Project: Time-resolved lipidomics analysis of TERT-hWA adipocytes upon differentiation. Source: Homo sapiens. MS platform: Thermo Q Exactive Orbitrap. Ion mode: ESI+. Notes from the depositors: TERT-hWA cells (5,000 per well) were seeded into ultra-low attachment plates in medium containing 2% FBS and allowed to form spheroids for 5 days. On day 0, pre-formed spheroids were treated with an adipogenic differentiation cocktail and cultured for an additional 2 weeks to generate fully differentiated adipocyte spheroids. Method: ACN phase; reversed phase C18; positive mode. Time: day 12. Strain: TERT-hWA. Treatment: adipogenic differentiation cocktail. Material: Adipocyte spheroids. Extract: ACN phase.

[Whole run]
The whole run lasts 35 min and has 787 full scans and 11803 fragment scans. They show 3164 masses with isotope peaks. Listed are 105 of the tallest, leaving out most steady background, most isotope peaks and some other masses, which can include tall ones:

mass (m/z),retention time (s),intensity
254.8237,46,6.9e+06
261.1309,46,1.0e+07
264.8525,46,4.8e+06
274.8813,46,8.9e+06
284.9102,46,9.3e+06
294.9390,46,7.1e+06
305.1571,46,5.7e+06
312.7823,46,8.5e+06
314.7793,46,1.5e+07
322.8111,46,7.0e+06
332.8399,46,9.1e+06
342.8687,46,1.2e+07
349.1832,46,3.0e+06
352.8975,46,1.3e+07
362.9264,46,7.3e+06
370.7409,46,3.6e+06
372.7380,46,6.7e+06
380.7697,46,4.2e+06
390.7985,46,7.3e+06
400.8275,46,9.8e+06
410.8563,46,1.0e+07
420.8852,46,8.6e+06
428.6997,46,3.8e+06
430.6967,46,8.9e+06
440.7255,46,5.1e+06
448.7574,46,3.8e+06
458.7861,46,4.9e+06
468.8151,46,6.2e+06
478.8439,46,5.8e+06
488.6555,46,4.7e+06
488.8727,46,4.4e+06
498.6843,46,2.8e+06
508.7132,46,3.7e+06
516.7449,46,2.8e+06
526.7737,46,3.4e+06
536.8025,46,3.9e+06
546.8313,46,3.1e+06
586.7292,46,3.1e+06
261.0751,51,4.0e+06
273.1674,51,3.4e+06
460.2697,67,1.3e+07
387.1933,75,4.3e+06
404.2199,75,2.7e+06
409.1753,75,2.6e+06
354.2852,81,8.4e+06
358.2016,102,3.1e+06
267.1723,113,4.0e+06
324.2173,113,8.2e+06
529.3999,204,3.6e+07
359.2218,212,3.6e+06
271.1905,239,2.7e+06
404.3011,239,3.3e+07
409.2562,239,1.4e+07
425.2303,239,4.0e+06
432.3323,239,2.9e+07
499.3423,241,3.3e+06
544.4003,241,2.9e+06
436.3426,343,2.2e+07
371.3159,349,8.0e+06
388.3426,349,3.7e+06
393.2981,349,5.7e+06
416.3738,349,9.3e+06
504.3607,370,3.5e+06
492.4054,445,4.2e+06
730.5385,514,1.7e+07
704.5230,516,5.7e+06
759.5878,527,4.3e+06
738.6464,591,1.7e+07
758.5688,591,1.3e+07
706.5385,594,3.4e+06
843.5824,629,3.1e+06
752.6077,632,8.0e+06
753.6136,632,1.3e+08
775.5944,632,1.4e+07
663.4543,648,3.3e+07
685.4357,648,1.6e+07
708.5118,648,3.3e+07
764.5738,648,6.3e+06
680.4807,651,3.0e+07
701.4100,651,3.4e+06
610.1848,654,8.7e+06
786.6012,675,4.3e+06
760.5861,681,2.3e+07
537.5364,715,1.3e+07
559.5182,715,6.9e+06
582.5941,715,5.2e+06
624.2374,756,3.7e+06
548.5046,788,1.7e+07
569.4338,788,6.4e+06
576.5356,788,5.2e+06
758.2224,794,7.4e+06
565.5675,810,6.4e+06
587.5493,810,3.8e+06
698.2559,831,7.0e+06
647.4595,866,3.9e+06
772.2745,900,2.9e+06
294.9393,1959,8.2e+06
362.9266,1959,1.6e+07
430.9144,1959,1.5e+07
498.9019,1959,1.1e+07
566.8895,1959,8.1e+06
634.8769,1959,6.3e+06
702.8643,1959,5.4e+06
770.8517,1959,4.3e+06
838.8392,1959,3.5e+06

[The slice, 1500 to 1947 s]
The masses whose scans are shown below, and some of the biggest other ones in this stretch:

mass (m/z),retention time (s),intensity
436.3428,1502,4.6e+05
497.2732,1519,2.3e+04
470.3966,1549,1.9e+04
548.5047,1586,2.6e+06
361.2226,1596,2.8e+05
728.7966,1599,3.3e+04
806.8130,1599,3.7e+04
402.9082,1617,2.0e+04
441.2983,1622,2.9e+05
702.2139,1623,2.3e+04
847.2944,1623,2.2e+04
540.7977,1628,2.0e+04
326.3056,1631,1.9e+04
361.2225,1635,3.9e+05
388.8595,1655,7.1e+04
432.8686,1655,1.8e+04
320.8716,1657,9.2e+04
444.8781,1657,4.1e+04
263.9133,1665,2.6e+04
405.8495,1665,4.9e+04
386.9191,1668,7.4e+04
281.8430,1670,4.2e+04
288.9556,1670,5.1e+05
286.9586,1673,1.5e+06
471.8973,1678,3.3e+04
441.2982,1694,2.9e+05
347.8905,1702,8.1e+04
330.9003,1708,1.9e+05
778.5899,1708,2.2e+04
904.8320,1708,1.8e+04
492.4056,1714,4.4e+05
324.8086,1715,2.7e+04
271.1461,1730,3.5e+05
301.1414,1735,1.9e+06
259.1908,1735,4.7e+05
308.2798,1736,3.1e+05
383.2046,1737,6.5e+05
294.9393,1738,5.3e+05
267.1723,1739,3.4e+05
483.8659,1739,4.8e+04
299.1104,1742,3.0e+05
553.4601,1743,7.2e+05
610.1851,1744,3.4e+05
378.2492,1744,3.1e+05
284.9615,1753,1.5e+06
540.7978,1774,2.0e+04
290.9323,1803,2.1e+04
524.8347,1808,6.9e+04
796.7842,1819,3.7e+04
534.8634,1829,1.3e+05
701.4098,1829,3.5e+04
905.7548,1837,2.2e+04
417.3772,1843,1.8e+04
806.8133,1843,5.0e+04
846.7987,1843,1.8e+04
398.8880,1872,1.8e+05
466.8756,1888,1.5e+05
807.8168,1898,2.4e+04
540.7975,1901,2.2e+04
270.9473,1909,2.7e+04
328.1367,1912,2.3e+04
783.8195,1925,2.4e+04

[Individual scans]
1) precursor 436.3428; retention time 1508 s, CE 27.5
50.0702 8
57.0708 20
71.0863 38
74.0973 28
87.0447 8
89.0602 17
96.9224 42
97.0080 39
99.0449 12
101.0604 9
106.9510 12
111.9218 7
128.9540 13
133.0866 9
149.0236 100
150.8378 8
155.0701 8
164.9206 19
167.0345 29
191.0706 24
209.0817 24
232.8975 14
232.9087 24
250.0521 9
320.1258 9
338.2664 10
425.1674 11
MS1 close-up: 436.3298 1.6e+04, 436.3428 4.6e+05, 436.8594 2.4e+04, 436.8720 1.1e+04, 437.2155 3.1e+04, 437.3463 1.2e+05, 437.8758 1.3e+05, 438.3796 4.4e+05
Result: Ion formula C26H46NO4+; adduct and structure open. Confidence 1.00. Class: Benzene and substituted derivatives.
Peak formulas, by exact mass: 57.0708: C4H9+; 71.0863: C5H11+; 87.0447: C4H7O2+; 99.0449: C5H7O2+; 101.0604: C5H9O2+; 149.0236: C8H5O3+; 155.0701: C8H11O3+; 167.0345: C8H7O4+; 191.0706: C11H11O3+; 209.0817: C11H13O4+

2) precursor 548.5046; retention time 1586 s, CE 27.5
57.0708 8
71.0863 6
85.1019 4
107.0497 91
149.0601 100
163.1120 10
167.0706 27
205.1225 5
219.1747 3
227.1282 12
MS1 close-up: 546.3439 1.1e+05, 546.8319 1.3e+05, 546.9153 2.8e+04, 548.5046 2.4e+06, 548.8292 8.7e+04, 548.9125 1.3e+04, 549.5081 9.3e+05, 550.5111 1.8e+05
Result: Ion formula C35H66NO3+; adduct and structure open. Confidence 0.99. Class: Fatty Acyls.
Peak formulas, by exact mass: 57.0708: C4H9+; 71.0863: C5H11+; 85.1019: C6H13+; 107.0497: C7H7O+; 149.0601: C9H9O2+; 163.1120: C11H15O+; 167.0706: C9H11O3+; 205.1225: C13H17O2+

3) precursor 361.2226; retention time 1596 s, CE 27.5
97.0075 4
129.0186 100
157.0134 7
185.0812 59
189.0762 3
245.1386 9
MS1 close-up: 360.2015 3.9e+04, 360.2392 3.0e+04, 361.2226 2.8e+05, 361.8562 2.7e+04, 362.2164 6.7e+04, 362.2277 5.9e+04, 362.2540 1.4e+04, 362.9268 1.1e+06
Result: Putatively Tributyl citrate (C18H32O7, [M+H]+): C(C(=O)OCCCC)C(O)(CC(=O)OCCCC)C(=O)OCCCC No standard was run, so an isomer is possible. Belongs to Organic acids and derivatives > Carboxylic acids and derivatives.
Peak formulas, by exact mass: 129.0186: C5H5O4+; 157.0134: C6H5O5+; 185.0812: C9H13O4+ loss of C9H20O3

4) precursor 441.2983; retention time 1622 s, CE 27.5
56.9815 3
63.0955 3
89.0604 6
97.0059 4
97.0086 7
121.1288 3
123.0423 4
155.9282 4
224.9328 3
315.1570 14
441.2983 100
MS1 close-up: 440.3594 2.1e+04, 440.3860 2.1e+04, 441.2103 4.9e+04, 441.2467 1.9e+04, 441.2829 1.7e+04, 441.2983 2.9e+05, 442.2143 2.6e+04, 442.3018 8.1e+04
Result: Ion C26H42NaO4+, likely [M+Na]+ of C26H42O4; structure open. Confidence 0.92. Class: Benzene and substituted derivatives. Another ion of the same compound would help confirm this.
Peak formulas, by exact mass: 123.0423: C5H8NaO2+; 315.1570: C17H24NaO4+ loss of C9H18; 441.2983: precursor

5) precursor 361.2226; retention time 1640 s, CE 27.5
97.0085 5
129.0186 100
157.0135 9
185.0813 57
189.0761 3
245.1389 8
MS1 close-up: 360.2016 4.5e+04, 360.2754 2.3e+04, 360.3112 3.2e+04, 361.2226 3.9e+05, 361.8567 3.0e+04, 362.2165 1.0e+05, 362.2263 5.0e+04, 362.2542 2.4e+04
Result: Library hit: Tributyl citrate; C18H32O7; [M+H]+; CCCCOC(=O)CC(O)(CC(=O)OCCCC)C(=O)OCCCC. Belongs to Carboxylic acids and derivatives.
Peak formulas, by exact mass: 129.0186: C5H5O4+; 157.0135: C6H5O5+; 185.0813: C9H13O4+ loss of C9H20O3

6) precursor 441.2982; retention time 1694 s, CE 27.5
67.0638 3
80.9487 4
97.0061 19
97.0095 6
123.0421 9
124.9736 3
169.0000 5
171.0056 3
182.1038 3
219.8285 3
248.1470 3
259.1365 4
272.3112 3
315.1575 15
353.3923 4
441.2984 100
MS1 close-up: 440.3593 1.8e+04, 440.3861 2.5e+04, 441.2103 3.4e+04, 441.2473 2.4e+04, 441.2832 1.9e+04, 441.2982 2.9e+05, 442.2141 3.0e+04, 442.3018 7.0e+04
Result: Ion C26H42NaO4+, likely [M+Na]+ of C26H42O4; structure open. Another ion of the same compound would help confirm this. Confidence 0.91.
Peak formulas, by exact mass: 123.0421: C5H8NaO2+; 315.1575: C17H24NaO4+ loss of C9H18; 441.2984: precursor

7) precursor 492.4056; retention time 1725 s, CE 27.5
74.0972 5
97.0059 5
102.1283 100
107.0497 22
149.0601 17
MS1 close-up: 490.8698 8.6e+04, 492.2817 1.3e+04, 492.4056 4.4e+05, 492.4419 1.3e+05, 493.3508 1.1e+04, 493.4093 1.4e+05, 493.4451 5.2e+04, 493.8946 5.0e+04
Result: Tentative composition C30H54NO4+. Confidence 0.88.
Peak formulas, by exact mass: 107.0497: C7H7O+; 149.0601: C9H9O2+

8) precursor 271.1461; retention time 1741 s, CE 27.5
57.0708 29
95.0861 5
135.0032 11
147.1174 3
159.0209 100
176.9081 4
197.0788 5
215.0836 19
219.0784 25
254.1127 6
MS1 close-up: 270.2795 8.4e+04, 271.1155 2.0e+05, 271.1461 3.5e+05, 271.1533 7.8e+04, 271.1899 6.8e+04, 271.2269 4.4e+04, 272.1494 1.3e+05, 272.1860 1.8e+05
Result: Tentative composition C14H24O3P+. The call may need more than this one scan. Confidence 0.72. The spectrum may be mixed.
Peak formulas, by exact mass: 57.0708: C4H9+; 95.0861: C7H11+ loss of C7H13O3P; 159.0209: C6H8O3P+ loss of C8H16; 215.0836: C10H16O3P+ loss of C4H8
Structure candidates for C14H23O3P [M+H]+, most likely first: (2,4-ditert-butylphenyl) dihydrogen phosphite, CC(C)(C)c1ccc(OP(O)O)c(C(C)(C)C)c1: 23%; other: 77%

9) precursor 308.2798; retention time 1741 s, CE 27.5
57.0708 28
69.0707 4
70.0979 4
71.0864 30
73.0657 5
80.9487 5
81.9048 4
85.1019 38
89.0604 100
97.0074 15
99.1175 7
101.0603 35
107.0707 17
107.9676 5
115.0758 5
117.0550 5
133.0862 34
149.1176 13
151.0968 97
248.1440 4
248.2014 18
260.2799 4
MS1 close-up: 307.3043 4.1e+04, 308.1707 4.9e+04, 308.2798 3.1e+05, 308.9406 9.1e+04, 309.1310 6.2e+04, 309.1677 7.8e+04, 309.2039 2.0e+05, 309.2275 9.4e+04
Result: Tentatively 2-[2-(2-decoxyethoxy)ethoxy]ethanol, CCCCCCCCCCOCCOCCOCCO or a related isomer (C16H34O4, [M+NH4]+). Confidence 0.51. Class: Organooxygen compounds.
Peak formulas, by exact mass: 57.0708: C4H9+; 69.0707: C5H9+; 71.0864: C5H11+; 73.0657: C4H9O+; 85.1019: C6H13+; 99.1175: C7H15+; 101.0603: C5H9O2+; 107.0707: C4H11O3+; 115.0758: C6H11O2+; 117.0550: C5H9O3+; 149.1176: C7H17O3+ loss of C9H21NO; 151.0968: C6H15O4+ loss of C10H23N
Structure candidates for C16H34O4 [M+NH4]+, most likely first: 2-[2-(2-decoxyethoxy)ethoxy]ethanol, CCCCCCCCCCOCCOCCOCCO: 39%; 2-[2-(2-decan-2-yloxyethoxy)ethoxy]ethanol, CCCCCCCCC(C)OCCOCCOCCO: 18%; other: 43%

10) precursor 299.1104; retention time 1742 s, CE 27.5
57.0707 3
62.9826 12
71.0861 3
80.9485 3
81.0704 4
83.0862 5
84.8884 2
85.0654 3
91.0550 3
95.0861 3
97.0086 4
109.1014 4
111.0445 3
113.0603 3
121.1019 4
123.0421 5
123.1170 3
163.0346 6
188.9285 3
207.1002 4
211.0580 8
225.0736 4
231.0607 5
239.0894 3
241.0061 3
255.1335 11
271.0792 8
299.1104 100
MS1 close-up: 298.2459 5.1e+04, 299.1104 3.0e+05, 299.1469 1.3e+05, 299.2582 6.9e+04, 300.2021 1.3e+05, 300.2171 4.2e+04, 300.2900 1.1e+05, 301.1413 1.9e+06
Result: Ion formula C12H20NaO7+; adduct and structure open. Confidence 1.00. Class: Carboxylic acids and derivatives. The spectrum may be mixed.
Peak formulas, by exact mass: 57.0707: C4H9+; 71.0861: C5H11+; 81.0704: C6H9+; 83.0862: C6H11+; 85.0654: C5H9O+; 91.0550: C7H7+; 95.0861: C7H11+; 109.1014: C8H13+ loss of C4H7NaO7; 111.0445: C6H7O2+ loss of C6H13NaO5; 113.0603: C6H9O2+ loss of C6H11NaO5; 121.1019: C9H13+ loss of C3H7NaO7; 123.0421: C5H8NaO2+ loss of C7H12O5; 123.1170: C9H15+ loss of C3H5NaO7; 207.1002: C10H16NaO3+ loss of C2H4O4; 211.0580: C8H12NaO5+ loss of C4H8O2; 225.0736: C9H14NaO5+ loss of C3H6O2; 239.0894: C10H16NaO5+ loss of C2H4O2; 271.0792: C10H16NaO7+ loss of C2H4; 299.1104: precursor

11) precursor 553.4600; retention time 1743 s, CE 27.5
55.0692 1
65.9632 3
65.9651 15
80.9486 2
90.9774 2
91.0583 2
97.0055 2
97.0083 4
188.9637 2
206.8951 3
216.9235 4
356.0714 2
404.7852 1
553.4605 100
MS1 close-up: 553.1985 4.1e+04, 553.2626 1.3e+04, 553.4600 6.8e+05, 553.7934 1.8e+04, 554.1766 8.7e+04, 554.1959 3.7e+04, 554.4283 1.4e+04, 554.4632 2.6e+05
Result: Ion formula C35H62NaO3+; adduct and structure open. Another ion of the same compound would help confirm this.

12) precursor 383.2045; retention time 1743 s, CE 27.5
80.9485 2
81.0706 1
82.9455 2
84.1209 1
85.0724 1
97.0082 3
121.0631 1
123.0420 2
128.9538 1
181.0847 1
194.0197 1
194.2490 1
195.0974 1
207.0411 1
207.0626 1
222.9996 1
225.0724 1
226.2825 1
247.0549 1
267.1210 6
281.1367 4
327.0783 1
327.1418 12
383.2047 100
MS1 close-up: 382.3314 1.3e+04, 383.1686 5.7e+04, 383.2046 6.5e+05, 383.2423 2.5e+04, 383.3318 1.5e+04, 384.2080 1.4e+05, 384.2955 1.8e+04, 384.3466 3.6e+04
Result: Likely Tributyl citrate, CCCCOC(=O)CC(O)(CC(=O)OCCCC)C(=O)OCCCC (C18H32O7, [M+Na]+). Confidence 0.83. Class: Carboxylic acids and derivatives.
Peak formulas, by exact mass: 81.0706: C6H9+; 121.0631: C6H10NaO+; 123.0420: C5H8NaO2+; 181.0847: C8H14NaO3+; 207.0626: C9H12NaO4+ loss of C9H20O3; 267.1210: C12H20NaO5+ loss of C6H12O2; 281.1367: C13H22NaO5+ loss of C5H10O2; 327.1418: C14H24NaO7+ loss of C4H8; 383.2047: precursor
Structure candidates for C18H32O7 [M+Na]+, most likely first: Tributyl citrate, CCCCOC(=O)CC(O)(CC(=O)OCCCC)C(=O)OCCCC: 83%; tris(2-methylpropyl) 2-hydroxypropane-1,2,3-tricarboxylate, CC(C)COC(=O)CC(O)(CC(=O)OCC(C)C)C(=O)OCC(C)C: 5%; other: 12%

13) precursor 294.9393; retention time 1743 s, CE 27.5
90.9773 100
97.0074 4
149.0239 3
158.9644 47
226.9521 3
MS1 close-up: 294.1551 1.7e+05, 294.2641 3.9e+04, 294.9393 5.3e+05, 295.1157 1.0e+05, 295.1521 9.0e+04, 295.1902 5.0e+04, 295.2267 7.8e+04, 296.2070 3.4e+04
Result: Reads as salt cluster ion. Confidence 0.80.

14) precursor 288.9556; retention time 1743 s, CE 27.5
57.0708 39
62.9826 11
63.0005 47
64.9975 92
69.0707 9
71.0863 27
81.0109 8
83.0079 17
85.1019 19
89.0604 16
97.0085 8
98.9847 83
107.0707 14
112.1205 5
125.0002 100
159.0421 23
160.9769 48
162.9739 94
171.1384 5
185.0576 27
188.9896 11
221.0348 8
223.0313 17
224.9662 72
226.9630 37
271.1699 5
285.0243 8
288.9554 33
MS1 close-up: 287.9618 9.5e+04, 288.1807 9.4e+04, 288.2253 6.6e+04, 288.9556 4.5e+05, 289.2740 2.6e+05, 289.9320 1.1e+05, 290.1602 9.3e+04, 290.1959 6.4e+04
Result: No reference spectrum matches. No confident formula. By mass alone: 85.1019 C6H13+. The spectrum may be mixed.

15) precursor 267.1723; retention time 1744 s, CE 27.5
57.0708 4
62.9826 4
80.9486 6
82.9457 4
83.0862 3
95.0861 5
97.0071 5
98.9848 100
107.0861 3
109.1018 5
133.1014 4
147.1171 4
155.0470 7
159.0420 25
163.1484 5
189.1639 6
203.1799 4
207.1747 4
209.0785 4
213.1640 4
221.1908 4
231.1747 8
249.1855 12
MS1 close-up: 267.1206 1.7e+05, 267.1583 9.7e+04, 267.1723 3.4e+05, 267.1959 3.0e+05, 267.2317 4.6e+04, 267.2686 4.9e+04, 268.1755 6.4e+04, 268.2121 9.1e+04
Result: Tentative composition C12H28O4P+. A better scan would help confirm this. Confidence 0.84. The spectrum may be mixed.
Peak formulas, by exact mass: 57.0708: C4H9+; 95.0861: C7H11+; 98.9848: H4O4P+ loss of C12H24; 109.1018: C8H13+; 133.1014: C10H13+; 155.0470: C4H12O4P+ loss of C8H16; 163.1484: C12H19+
Structure candidates for C12H27O4P [M+H]+, most likely first: Tributyl phosphate, CCCCOP(=O)(OCCCC)OCCCC: 19%; Triisobutyl phosphate, CC(C)COP(=O)(OCC(C)C)OCC(C)C: 5%; butyl 2-ethylhexyl hydrogen phosphate, CCCCOP(=O)(O)OCC(CC)CCCC: 4%; other: 72%

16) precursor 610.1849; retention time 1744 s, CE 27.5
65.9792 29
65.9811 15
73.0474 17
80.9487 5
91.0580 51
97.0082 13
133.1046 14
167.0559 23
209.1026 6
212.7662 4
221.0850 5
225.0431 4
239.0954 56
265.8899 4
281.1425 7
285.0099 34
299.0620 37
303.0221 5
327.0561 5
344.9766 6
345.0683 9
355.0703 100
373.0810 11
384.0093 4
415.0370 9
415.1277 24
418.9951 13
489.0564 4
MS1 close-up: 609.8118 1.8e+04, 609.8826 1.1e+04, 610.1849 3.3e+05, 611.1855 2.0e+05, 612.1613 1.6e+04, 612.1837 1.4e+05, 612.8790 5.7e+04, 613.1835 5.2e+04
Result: Reads as siloxane background ion. Confidence 0.95.

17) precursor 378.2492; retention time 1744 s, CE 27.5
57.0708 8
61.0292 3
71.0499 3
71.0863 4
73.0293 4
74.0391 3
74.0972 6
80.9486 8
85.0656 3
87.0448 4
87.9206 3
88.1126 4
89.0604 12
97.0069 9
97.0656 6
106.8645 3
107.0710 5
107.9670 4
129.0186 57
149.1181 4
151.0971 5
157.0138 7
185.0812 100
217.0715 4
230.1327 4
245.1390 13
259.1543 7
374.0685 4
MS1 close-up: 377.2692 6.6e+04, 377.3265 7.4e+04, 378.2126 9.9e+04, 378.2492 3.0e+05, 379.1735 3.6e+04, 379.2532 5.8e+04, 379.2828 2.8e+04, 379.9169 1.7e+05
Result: Likely Tributyl citrate, CCCCOC(=O)CC(O)(CC(=O)OCCCC)C(=O)OCCCC (C18H32O7, [M+NH4]+). Confidence 0.77. Class: Carboxylic acids and derivatives.
Peak formulas, by exact mass: 57.0708: C4H9+ (piece *CCCC); 89.0604: C4H9O2+; 97.0656: C6H9O+; 107.0710: C4H11O3+; 129.0186: C5H5O4+; 151.0971: C6H15O4+; 157.0138: C6H5O5+; 185.0812: C9H13O4+; 245.1390: C12H21O5+ (piece *C(O)(CC(=O)OCCCC)C(=O)OCCCC); 259.1543: C13H23O5+ loss of C5H13NO2
Structure candidates for C18H32O7 [M+NH4]+, most likely first: Tributyl citrate, CCCCOC(=O)CC(O)(CC(=O)OCCCC)C(=O)OCCCC: 77%; tris(2-methylpropyl) 2-hydroxypropane-1,2,3-tricarboxylate, CC(C)COC(=O)CC(O)(CC(=O)OCC(C)C)C(=O)OCC(C)C: 5%; other: 18%

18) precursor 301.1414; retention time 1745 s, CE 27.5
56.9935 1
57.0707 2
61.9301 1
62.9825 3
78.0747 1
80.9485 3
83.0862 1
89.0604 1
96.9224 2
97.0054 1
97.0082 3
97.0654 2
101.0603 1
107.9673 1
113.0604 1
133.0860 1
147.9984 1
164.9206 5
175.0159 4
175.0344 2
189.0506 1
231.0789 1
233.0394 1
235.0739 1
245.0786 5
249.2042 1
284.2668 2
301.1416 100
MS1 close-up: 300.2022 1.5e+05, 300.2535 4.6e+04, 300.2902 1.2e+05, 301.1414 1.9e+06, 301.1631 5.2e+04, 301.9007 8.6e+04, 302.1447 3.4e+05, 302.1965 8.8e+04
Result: [M+Na]+ of C16H22O4; probably Dibutyl phthalate, CCCCOC(=O)c1ccccc1C(=O)OCCCC or a near isomer.

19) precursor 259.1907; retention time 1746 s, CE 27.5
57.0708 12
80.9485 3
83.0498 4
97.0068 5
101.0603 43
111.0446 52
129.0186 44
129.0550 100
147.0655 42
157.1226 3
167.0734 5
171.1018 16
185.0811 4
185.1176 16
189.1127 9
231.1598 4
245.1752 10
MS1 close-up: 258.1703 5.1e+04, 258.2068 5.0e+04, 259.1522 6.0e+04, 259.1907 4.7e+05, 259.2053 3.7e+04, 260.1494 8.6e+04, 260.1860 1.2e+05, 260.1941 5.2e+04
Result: Ion C14H27O4+, likely [M+H]+ of C14H26O4; structure open. Confidence 1.00. Class: Fatty Acyls.
Peak formulas, by exact mass: 57.0708: C4H9+; 83.0498: C5H7O+ loss of C9H20O3; 101.0603: C5H9O2+ loss of C9H18O2; 111.0446: C6H7O2+; 129.0550: C6H9O3+ loss of C8H18O; 147.0655: C6H11O4+ loss of C8H16; 171.1018: C9H15O3+ loss of C5H12O; 185.1176: C10H17O3+ loss of C4H10O; 189.1127: C9H17O4+ loss of C5H10; 231.1598: C12H23O4+ loss of C2H4; 245.1752: C13H25O4+ loss of CH2

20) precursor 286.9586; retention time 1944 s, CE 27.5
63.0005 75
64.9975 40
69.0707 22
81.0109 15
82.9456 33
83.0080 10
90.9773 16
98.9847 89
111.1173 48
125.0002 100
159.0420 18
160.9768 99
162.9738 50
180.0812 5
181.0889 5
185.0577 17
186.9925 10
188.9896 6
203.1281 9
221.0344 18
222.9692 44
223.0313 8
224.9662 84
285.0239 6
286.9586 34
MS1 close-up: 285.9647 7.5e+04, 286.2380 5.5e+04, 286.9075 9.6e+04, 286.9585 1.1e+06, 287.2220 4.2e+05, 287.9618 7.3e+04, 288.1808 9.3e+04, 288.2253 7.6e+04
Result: Best structure, with high confidence: Tris(2-chloroethyl) phosphate, O=P(OCCCl)(OCCCl)OCCCl (C6H12Cl3O4P, [M+H]+). The selected precursor is its M+2 isotope peak. Confidence 0.92.

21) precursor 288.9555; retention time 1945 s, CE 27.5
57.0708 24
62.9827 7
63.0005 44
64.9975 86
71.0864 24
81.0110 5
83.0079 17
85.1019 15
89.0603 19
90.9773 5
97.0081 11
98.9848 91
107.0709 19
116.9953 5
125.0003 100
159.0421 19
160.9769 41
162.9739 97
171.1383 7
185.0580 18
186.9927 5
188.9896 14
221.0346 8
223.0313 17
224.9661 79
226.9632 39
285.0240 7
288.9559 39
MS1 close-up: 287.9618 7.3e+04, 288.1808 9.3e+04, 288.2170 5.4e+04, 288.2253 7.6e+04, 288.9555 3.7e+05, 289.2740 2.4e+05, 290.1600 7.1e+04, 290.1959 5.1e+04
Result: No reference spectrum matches. No confident formula. By mass alone: 85.1019 C6H13+. The spectrum may be mixed.

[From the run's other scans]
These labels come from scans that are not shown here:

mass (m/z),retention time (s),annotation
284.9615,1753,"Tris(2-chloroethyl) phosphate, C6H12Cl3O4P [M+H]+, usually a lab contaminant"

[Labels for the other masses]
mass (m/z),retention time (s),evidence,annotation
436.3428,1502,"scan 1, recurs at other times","C26H46NO4+ (perhaps background, or a peak's tail)"
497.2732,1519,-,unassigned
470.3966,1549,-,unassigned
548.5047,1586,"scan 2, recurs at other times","C35H66NO3+ (perhaps background, or a peak's tail)"
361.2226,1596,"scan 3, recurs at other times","putatively Tributyl citrate, C18H32O7 [M+H]+, usually a lab contaminant (perhaps background, or a peak's tail)"
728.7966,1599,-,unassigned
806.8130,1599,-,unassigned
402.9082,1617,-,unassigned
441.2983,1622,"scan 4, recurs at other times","probably C26H42O4 [M+Na]+ (perhaps background, or a peak's tail)"
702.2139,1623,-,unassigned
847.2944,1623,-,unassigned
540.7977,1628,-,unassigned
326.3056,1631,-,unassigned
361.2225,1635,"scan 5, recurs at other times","putatively Tributyl citrate, C18H32O7 [M+H]+, usually a lab contaminant (perhaps background, or a peak's tail)"
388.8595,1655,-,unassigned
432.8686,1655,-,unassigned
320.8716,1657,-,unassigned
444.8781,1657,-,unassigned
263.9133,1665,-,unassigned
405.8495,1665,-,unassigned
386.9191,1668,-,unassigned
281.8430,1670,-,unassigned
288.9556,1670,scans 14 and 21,unassigned
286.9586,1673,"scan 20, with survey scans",probably an isotope peak of 284.9615
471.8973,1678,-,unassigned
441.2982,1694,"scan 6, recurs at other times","probably C26H42O4 [M+Na]+ (perhaps background, or a peak's tail)"
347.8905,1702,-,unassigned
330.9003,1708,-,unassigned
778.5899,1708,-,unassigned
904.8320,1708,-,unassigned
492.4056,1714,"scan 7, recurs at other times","tentatively C30H54NO4+ (perhaps background, or a peak's tail)"
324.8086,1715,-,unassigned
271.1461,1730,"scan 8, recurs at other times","tentatively C14H24O3P+ (the spectrum may be mixed) (perhaps background, or a peak's tail)"
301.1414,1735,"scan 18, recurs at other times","likely Dibutyl phthalate or an isomer, C16H22O4 [M+Na]+, usually a lab contaminant (perhaps background, or a peak's tail)"
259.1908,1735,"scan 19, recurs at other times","probably C14H26O4 [M+H]+ (perhaps background, or a peak's tail)"
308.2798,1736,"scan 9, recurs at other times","tentatively 2-[2-(2-decoxyethoxy)ethoxy]ethanol or an isomer, C16H34O4 [M+NH4]+, usually a lab contaminant (perhaps background, or a peak's tail)"
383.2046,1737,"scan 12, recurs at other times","likely Tributyl citrate, C18H32O7 [M+Na]+, usually a lab contaminant (perhaps background, or a peak's tail)"
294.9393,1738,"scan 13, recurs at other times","probably a salt cluster ion (perhaps background, or a peak's tail)"
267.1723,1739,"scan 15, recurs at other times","tentatively C12H28O4P+ (the spectrum may be mixed) (perhaps background, or a peak's tail)"
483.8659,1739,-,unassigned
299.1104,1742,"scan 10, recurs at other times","C12H20NaO7+ (the spectrum may be mixed) (perhaps background, or a peak's tail)"
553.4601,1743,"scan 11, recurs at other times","probably C35H62NaO3+ (perhaps background, or a peak's tail)"
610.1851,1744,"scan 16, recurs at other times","probably a siloxane background ion (perhaps background, or a peak's tail)"
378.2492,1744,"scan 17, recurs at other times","likely Tributyl citrate, C18H32O7 [M+NH4]+, usually a lab contaminant (perhaps background, or a peak's tail)"
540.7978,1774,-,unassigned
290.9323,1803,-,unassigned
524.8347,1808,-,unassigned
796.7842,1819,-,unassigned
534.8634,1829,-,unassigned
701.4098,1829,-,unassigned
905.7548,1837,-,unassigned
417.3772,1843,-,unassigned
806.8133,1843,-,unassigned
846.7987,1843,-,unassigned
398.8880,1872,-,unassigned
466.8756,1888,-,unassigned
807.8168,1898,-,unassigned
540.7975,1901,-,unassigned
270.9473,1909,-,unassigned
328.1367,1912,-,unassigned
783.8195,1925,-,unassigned